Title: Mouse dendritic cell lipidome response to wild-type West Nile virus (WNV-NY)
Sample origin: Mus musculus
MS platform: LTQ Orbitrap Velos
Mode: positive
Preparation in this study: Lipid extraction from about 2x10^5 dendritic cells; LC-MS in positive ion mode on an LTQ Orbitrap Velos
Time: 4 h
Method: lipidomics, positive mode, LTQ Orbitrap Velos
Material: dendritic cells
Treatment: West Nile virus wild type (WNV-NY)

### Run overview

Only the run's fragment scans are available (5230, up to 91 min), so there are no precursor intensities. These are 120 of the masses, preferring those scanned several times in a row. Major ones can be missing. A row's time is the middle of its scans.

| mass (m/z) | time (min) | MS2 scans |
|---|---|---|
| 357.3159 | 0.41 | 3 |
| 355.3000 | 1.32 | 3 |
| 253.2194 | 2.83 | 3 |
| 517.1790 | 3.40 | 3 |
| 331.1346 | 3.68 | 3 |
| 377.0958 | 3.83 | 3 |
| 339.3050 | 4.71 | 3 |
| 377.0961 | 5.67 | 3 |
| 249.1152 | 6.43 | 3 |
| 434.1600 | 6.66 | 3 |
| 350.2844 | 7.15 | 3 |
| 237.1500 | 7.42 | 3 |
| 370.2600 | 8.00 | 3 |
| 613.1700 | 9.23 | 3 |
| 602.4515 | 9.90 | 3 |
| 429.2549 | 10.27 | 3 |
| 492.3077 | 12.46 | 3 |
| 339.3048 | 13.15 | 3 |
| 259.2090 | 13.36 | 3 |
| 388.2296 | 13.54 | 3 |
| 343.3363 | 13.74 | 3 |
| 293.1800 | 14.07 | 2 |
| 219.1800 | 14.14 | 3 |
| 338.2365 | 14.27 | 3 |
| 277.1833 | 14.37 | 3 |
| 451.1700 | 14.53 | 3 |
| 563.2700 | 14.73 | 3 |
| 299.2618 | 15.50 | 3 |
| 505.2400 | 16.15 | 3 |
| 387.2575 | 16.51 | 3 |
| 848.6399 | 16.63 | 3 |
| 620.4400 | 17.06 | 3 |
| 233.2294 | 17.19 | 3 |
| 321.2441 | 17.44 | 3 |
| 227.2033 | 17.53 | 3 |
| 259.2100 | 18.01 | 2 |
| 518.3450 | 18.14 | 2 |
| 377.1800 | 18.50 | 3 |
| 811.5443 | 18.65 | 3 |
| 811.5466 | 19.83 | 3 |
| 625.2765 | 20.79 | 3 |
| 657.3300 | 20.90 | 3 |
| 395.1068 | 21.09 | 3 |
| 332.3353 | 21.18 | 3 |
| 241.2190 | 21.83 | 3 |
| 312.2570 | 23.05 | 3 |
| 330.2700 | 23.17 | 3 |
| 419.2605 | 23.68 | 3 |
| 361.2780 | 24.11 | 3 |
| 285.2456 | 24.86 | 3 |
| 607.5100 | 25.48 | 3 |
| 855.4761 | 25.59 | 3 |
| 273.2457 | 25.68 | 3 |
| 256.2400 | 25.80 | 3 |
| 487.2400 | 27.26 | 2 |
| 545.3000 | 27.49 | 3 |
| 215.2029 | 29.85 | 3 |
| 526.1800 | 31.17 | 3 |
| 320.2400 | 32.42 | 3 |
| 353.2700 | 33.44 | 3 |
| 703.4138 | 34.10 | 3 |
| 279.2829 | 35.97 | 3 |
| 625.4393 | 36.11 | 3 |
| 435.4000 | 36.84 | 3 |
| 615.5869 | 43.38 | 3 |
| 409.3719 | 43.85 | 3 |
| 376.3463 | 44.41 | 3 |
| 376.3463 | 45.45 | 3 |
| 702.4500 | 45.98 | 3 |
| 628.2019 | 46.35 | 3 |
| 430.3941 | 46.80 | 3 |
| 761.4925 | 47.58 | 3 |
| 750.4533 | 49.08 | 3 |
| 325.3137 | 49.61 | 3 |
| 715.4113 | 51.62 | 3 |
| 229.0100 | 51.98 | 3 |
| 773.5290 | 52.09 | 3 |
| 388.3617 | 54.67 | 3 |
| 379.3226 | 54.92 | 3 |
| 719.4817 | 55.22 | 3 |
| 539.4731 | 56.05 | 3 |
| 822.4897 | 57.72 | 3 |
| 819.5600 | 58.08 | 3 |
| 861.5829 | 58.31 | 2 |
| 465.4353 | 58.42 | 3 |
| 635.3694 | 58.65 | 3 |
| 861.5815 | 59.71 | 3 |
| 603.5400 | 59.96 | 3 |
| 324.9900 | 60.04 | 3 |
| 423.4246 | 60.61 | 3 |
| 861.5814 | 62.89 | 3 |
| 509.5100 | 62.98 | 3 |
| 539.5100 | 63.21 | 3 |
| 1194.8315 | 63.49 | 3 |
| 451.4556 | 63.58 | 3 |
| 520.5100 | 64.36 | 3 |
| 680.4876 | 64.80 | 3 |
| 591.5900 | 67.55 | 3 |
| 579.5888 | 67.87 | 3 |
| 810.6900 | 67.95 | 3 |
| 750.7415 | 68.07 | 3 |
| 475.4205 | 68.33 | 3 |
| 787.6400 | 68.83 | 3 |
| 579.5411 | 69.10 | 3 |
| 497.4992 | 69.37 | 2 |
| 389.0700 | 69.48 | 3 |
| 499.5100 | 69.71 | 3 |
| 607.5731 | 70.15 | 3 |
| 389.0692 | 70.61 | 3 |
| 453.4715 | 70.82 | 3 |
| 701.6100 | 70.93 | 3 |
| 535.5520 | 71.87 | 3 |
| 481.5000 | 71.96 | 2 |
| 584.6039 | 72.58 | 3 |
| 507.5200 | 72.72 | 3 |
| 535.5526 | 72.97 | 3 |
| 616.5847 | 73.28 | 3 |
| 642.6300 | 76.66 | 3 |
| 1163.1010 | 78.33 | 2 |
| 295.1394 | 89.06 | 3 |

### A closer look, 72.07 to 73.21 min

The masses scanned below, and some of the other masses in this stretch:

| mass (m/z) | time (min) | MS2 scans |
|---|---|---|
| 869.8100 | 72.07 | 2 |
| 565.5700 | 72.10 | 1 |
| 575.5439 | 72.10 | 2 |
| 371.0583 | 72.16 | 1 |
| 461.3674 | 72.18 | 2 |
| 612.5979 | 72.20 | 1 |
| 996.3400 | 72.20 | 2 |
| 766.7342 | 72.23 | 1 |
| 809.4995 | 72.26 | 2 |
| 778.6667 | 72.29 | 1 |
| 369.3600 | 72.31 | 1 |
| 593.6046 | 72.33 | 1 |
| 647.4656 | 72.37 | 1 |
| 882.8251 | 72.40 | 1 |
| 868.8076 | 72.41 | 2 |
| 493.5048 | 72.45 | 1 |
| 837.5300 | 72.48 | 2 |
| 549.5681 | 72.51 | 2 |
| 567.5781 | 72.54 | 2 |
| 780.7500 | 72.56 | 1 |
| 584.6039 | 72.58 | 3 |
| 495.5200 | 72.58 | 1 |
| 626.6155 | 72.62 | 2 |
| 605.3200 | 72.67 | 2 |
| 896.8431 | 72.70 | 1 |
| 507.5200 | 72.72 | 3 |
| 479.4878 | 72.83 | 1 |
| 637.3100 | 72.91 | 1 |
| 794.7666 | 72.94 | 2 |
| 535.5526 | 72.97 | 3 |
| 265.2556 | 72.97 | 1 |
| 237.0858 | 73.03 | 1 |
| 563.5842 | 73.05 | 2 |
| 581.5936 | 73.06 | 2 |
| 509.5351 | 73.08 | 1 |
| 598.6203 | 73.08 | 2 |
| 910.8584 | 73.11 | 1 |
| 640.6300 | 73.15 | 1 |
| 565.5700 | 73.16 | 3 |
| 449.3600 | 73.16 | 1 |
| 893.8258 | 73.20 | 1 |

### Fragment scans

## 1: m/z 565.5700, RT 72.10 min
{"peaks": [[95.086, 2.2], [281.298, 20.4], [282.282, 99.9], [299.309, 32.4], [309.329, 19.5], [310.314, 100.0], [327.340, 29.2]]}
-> [M+H]+ of C36H72N2O2; probably N-[2-(hexadecanoylamino)ethyl]octadecanamide, CCCCCCCCCCCCCCCCCC(=O)NCCNC(=O)CCCCCCCCCCCCCCC or a near isomer.
Peak assignments: m/z 281.298 C18H37N2+; m/z 282.282 C18H36NO+; m/z 299.309 C18H39N2O+; m/z 309.329 C20H41N2+; m/z 310.314 C20H40NO+; m/z 327.340 C20H43N2O+

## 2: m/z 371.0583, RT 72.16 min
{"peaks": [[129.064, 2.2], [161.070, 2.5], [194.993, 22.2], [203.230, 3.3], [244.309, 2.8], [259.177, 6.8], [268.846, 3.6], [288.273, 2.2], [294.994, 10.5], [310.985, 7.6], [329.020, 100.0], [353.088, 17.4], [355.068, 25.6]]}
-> Tentative formulas, best first: C14H15N2O8S+ 0.13.

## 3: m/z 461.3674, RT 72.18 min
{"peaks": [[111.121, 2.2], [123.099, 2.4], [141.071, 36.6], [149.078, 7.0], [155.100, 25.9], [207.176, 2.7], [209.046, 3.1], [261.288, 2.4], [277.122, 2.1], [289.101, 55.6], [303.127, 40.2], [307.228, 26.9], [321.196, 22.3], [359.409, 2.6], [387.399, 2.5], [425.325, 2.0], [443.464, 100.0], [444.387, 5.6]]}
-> Tentative composition C29H49O4+. A better scan would help confirm this. Much of the strong signal is not assigned to this ion.

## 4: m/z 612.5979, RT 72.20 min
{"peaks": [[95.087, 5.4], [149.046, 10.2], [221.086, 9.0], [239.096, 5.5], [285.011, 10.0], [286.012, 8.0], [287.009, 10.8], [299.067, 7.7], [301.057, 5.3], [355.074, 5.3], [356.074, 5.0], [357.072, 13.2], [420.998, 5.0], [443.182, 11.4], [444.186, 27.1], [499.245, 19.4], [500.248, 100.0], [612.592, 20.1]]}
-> Tentative composition C38H78NO4+. A better scan would help confirm this. Much of the strong signal is not assigned to this ion.

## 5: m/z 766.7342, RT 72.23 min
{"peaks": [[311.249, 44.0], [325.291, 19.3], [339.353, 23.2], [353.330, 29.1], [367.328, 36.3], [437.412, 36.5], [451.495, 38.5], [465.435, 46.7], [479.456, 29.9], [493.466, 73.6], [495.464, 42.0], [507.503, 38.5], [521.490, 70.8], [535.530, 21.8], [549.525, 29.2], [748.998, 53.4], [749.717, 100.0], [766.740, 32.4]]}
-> Tentative composition C48H96NO5+.
Peak assignments: m/z 325.291 C24H37+; m/z 451.495 C31H63O+; m/z 465.435 C30H57O3+; m/z 479.456 C31H59O3+; m/z 493.466 C32H61O3+; m/z 549.525 C36H69O3+; m/z 749.717 C48H93O5+ (NH3 lost); m/z 766.740 C48H96NO5+ precursor

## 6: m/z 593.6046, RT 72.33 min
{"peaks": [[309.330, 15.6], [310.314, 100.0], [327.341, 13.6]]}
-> [M+H]+ of C38H76N2O2; probably CCCCCCCCCCCCCCCCCC(=O)NCCNC(=O)CCCCCCCCCCCCCCCCC or a near isomer.
Peak assignments: m/z 309.330 C20H41N2+; m/z 310.314 C20H40NO+; m/z 327.341 C20H43N2O+

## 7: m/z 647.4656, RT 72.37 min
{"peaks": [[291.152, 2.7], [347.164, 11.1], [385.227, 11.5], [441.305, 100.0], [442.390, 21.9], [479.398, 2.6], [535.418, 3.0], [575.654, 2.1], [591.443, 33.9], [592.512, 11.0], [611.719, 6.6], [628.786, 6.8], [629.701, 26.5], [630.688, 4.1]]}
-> Tentative composition C42H64O3P+. A better scan would help confirm this.

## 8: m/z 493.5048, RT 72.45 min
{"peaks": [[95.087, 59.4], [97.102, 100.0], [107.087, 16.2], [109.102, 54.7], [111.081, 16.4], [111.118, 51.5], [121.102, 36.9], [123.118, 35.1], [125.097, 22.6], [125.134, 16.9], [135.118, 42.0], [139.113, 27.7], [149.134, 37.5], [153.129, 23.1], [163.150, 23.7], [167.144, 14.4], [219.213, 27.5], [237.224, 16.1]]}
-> Tentative formulas, best first: C33H65O2+ 0.38. Fragments with one fitting formula: 125.134 C9H17+, 111.118 C8H15+, 97.102 C7H13+.

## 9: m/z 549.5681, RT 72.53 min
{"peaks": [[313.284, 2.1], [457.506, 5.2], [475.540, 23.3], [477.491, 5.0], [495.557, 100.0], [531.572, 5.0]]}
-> Tentative formulas, best first: C37H73O2+ 0.17.

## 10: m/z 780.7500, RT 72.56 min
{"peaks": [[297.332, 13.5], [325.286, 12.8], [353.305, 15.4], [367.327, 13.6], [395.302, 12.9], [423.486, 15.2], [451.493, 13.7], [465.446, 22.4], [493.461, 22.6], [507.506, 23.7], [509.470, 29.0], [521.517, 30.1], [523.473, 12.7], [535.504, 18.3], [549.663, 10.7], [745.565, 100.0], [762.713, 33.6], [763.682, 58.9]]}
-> Tentative composition C49H98NO5+.

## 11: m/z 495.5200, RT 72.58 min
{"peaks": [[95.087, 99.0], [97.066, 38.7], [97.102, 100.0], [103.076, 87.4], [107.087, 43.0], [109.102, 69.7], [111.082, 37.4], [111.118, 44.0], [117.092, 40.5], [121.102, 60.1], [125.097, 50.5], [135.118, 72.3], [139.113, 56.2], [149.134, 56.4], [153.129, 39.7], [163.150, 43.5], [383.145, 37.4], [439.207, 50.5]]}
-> Tentative composition C33H67O2+.
Peak assignments: m/z 95.087 C7H11+; m/z 97.066 C6H9O+; m/z 97.102 C7H13+; m/z 103.076 C5H11O2+; m/z 107.087 C8H11+; m/z 109.102 C8H13+; m/z 111.082 C7H11O+; m/z 111.118 C8H15+; m/z 117.092 C6H13O2+; m/z 121.102 C9H13+; m/z 125.097 C8H13O+; m/z 135.118 C10H15+; m/z 139.113 C9H15O+; m/z 149.134 C11H17+; m/z 153.129 C10H17O+; m/z 163.150 C12H19+

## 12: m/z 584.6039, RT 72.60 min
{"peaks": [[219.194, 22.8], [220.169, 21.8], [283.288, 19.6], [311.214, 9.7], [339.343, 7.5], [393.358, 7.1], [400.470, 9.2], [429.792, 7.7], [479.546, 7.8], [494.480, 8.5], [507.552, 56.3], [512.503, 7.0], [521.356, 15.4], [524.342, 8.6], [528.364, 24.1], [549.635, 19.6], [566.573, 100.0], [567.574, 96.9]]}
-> Tentative formulas, best first: C37H78NO3+ 0.50. If C37H78NO3+: fragment formulas: 567.574 C37H75O3+, 512.503 C32H66NO3+, 507.552 C35H71O+.

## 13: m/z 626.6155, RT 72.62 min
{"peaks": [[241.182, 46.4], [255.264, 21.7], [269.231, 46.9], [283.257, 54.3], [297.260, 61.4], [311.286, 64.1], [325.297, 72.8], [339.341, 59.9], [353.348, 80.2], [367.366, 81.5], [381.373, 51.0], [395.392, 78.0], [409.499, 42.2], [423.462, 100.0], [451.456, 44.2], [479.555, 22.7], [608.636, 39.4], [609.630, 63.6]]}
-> Likely inorganic or metal-containing ion. A better scan would help confirm this.

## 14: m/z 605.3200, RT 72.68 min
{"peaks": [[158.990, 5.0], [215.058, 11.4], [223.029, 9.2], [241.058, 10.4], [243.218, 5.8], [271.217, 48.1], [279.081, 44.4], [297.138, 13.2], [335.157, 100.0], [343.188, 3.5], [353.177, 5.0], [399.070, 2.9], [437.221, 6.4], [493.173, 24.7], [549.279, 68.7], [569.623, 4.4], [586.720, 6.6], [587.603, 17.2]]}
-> The ion is C33H51O6P2+. A better scan would help confirm this.

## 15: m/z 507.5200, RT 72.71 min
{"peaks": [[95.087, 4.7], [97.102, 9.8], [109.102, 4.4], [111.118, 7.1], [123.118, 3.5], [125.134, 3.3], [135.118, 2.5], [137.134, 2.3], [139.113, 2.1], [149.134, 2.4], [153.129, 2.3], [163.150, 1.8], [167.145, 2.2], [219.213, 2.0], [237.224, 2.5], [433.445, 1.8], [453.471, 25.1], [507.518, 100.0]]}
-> Tentative composition C34H67O2+.
Peak assignments: m/z 95.087 C7H11+; m/z 97.102 C7H13+; m/z 109.102 C8H13+; m/z 111.118 C8H15+; m/z 123.118 C9H15+; m/z 125.134 C9H17+; m/z 135.118 C10H15+; m/z 137.134 C10H17+; m/z 139.113 C9H15O+; m/z 149.134 C11H17+; m/z 153.129 C10H17O+; m/z 163.150 C12H19+; m/z 167.145 C11H19O+; m/z 219.213 C16H27+; m/z 237.224 C16H29O+; m/z 433.445 C30H57O+ (C4H10O lost); m/z 453.471 C30H61O2+ (C4H6 lost); m/z 507.518 C34H67O2+ precursor

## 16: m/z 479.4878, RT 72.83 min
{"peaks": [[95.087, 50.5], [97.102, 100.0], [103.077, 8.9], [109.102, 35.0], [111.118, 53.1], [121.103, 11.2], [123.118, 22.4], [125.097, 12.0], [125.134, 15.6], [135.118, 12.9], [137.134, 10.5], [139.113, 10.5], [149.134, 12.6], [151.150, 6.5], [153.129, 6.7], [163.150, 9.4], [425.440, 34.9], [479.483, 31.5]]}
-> Tentative composition C32H63O2+.
Peak assignments: m/z 95.087 C7H11+; m/z 97.102 C7H13+; m/z 103.077 C5H11O2+; m/z 109.102 C8H13+; m/z 111.118 C8H15+; m/z 121.103 C9H13+; m/z 123.118 C9H15+; m/z 125.097 C8H13O+; m/z 125.134 C9H17+; m/z 135.118 C10H15+; m/z 137.134 C10H17+; m/z 139.113 C9H15O+; m/z 149.134 C11H17+; m/z 151.150 C11H19+; m/z 153.129 C10H17O+; m/z 163.150 C12H19+; m/z 425.440 C28H57O2+ (C4H6 lost); m/z 479.483 C32H63O2+ precursor

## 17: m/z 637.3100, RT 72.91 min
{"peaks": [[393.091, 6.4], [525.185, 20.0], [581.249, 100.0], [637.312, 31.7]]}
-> Tentative formulas, best first: C29H49O15+ 0.33. Mass differences fit C4H8 to 581.249.

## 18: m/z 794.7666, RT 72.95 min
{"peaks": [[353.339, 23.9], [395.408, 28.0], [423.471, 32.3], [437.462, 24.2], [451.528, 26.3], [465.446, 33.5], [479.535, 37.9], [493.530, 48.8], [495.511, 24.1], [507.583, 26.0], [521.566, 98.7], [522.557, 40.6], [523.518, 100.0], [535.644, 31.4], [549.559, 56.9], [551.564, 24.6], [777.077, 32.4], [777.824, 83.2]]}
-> Tentative composition C50H100NO5+.
Peak assignments: m/z 451.528 C32H67+; m/z 521.566 C36H73O+; m/z 523.518 C34H67O3+

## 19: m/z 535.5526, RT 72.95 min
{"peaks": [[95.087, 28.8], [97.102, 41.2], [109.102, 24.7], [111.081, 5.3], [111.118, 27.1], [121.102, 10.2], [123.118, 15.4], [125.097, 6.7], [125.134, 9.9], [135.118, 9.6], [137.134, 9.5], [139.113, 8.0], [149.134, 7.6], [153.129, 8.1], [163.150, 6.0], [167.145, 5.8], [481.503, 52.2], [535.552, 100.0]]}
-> Tentative formulas, best first: C36H71O2+ 0.39. Fragments with one fitting formula: 125.134 C9H17+, 111.118 C8H15+, 97.102 C7H13+.

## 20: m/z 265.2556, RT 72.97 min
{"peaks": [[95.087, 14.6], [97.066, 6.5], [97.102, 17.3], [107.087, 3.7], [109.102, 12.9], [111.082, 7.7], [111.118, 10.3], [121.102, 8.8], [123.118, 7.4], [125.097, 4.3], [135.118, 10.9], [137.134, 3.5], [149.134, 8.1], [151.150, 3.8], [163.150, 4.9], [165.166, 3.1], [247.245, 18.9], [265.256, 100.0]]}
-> The ion is C18H33O+.
Peak assignments: m/z 95.087 C7H11+ (C11H22O lost); m/z 97.066 C6H9O+ (C12H24 lost); m/z 97.102 C7H13+ (C11H20O lost); m/z 107.087 C8H11+ (C10H22O lost); m/z 109.102 C8H13+ (C10H20O lost); m/z 111.082 C7H11O+ (C11H22 lost); m/z 111.118 C8H15+ (C10H18O lost); m/z 121.102 C9H13+ (C9H20O lost); m/z 123.118 C9H15+ (C9H18O lost); m/z 125.097 C8H13O+ (C10H20 lost); m/z 135.118 C10H15+ (C8H18O lost); m/z 137.134 C10H17+ (C8H16O lost); m/z 149.134 C11H17+ (C7H16O lost); m/z 151.150 C11H19+ (C7H14O lost); m/z 163.150 C12H19+ (C6H14O lost); m/z 165.166 C12H21+ (C6H12O lost); m/z 247.245 C18H31+ (H2O lost); m/z 265.256 C18H33O+ precursor

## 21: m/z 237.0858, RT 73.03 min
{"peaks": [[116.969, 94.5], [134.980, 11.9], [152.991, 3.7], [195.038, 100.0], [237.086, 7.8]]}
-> Likely calcium adduct ion: CaC8H21O3S+.

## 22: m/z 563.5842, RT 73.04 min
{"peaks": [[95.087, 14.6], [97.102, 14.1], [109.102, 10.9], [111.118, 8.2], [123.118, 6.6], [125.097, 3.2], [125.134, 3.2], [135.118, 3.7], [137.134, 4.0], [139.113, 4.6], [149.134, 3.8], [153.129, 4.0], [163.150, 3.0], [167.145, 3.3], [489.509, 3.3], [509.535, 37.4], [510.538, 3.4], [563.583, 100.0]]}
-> Tentative formulas, best first: C38H75O2+ 0.43. Fragments with one fitting formula: 125.134 C9H17+, 111.118 C8H15+, 97.102 C7H13+.

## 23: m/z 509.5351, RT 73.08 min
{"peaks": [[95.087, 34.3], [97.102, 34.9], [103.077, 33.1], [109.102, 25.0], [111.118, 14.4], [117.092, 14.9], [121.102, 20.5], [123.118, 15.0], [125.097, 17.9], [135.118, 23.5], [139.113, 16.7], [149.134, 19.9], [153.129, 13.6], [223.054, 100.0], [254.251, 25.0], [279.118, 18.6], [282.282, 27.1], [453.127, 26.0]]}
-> Likely formula C34H68O2 ([M+H]+, ion C34H69O2+).
Peak assignments: m/z 95.087 C7H11+; m/z 97.102 C7H13+; m/z 103.077 C5H11O2+; m/z 109.102 C8H13+; m/z 111.118 C8H15+; m/z 117.092 C6H13O2+; m/z 121.102 C9H13+; m/z 123.118 C9H15+; m/z 125.097 C8H13O+; m/z 135.118 C10H15+; m/z 139.113 C9H15O+; m/z 149.134 C11H17+; m/z 153.129 C10H17O+

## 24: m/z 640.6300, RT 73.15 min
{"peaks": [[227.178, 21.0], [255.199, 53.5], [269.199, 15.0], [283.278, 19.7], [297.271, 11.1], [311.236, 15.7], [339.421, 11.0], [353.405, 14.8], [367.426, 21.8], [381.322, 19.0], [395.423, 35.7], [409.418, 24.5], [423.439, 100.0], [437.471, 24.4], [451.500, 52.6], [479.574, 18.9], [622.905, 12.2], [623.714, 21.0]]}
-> Tentative composition C40H82NO4+. A better scan would help confirm this.

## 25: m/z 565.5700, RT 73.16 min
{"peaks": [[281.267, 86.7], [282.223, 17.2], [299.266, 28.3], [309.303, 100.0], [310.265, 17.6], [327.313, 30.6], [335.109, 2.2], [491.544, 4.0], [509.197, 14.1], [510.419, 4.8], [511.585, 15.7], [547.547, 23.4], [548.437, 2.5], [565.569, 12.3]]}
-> The ion is C36H73N2O2+. A better scan would help confirm this.

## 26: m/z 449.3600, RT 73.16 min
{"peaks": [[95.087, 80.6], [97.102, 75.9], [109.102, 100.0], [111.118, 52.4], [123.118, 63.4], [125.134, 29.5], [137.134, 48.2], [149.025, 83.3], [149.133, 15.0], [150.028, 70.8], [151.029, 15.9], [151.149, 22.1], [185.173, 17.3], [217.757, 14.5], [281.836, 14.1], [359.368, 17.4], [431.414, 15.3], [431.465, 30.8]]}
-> Fragments with one fitting formula: 125.134 C9H17+, 111.118 C8H15+, 97.102 C7H13+.

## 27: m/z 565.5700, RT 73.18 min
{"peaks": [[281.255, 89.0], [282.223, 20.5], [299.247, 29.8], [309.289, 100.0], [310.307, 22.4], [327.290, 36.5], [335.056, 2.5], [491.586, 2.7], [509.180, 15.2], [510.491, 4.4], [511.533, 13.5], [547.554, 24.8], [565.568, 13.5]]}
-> The ion is C36H73N2O2+. A better scan would help confirm this.

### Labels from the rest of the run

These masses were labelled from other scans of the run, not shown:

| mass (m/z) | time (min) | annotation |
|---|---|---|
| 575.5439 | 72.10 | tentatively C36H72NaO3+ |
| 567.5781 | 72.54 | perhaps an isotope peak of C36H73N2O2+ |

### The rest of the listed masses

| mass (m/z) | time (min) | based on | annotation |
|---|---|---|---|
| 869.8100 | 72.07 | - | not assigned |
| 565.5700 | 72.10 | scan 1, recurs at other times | likely N-[2-(hexadecanoylamino)ethyl]octadecanamide or an isomer, C36H72N2O2 [M+H]+, usually a lab contaminant (perhaps background, or a peak's tail) |
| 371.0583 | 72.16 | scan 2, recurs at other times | not assigned (perhaps background, or a peak's tail) |
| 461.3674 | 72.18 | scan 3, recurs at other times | tentatively C29H49O4+ (the spectrum may be mixed) (perhaps background, or a peak's tail) |
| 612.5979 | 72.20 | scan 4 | tentatively C38H78NO4+ (the spectrum may be mixed) |
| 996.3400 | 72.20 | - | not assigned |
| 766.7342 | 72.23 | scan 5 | tentatively C48H96NO5+ |
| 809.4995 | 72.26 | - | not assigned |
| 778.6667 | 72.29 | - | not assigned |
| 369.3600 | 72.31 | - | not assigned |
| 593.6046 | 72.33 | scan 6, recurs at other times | likely CCCCCCCCCCCCCCCCCC(=O)NCCNC(=O)CCCCCCCCCCCCCCCCC or an isomer, C38H76N2O2 [M+H]+, usually a lab contaminant (perhaps background, or a peak's tail) |
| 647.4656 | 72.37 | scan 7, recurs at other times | tentatively C42H64O3P+ (perhaps background, or a peak's tail) |
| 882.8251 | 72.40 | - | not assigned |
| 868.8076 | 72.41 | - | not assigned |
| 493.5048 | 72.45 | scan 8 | not assigned |
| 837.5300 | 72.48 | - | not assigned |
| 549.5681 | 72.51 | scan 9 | not assigned |
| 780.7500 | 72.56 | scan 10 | tentatively C49H98NO5+ |
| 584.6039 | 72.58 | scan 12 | not assigned |
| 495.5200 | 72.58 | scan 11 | tentatively C33H67O2+ |
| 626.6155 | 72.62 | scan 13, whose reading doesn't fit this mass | not assigned |
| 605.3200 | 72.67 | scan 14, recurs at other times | probably C33H51O6P2+ (perhaps background, or a peak's tail) |
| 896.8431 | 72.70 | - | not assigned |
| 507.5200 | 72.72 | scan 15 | tentatively C34H67O2+ |
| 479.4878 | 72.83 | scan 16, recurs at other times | tentatively C32H63O2+ (perhaps background, or a peak's tail) |
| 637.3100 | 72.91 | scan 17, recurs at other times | not assigned (perhaps background, or a peak's tail) |
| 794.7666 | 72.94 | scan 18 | tentatively C50H100NO5+ |
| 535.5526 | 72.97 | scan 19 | not assigned |
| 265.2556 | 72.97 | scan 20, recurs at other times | C18H33O+ (perhaps background, or a peak's tail) |
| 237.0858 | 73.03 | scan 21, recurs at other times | probably a calcium adduct ion (perhaps background, or a peak's tail) |
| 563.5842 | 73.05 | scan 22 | not assigned |
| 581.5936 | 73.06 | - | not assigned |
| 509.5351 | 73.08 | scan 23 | probably C34H68O2 [M+H]+ |
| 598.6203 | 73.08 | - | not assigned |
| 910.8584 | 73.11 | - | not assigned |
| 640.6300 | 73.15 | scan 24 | tentatively C40H82NO4+ |
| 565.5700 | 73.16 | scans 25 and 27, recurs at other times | probably C36H73N2O2+ (perhaps background, or a peak's tail) |
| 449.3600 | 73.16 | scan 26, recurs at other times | not assigned (perhaps background, or a peak's tail) |
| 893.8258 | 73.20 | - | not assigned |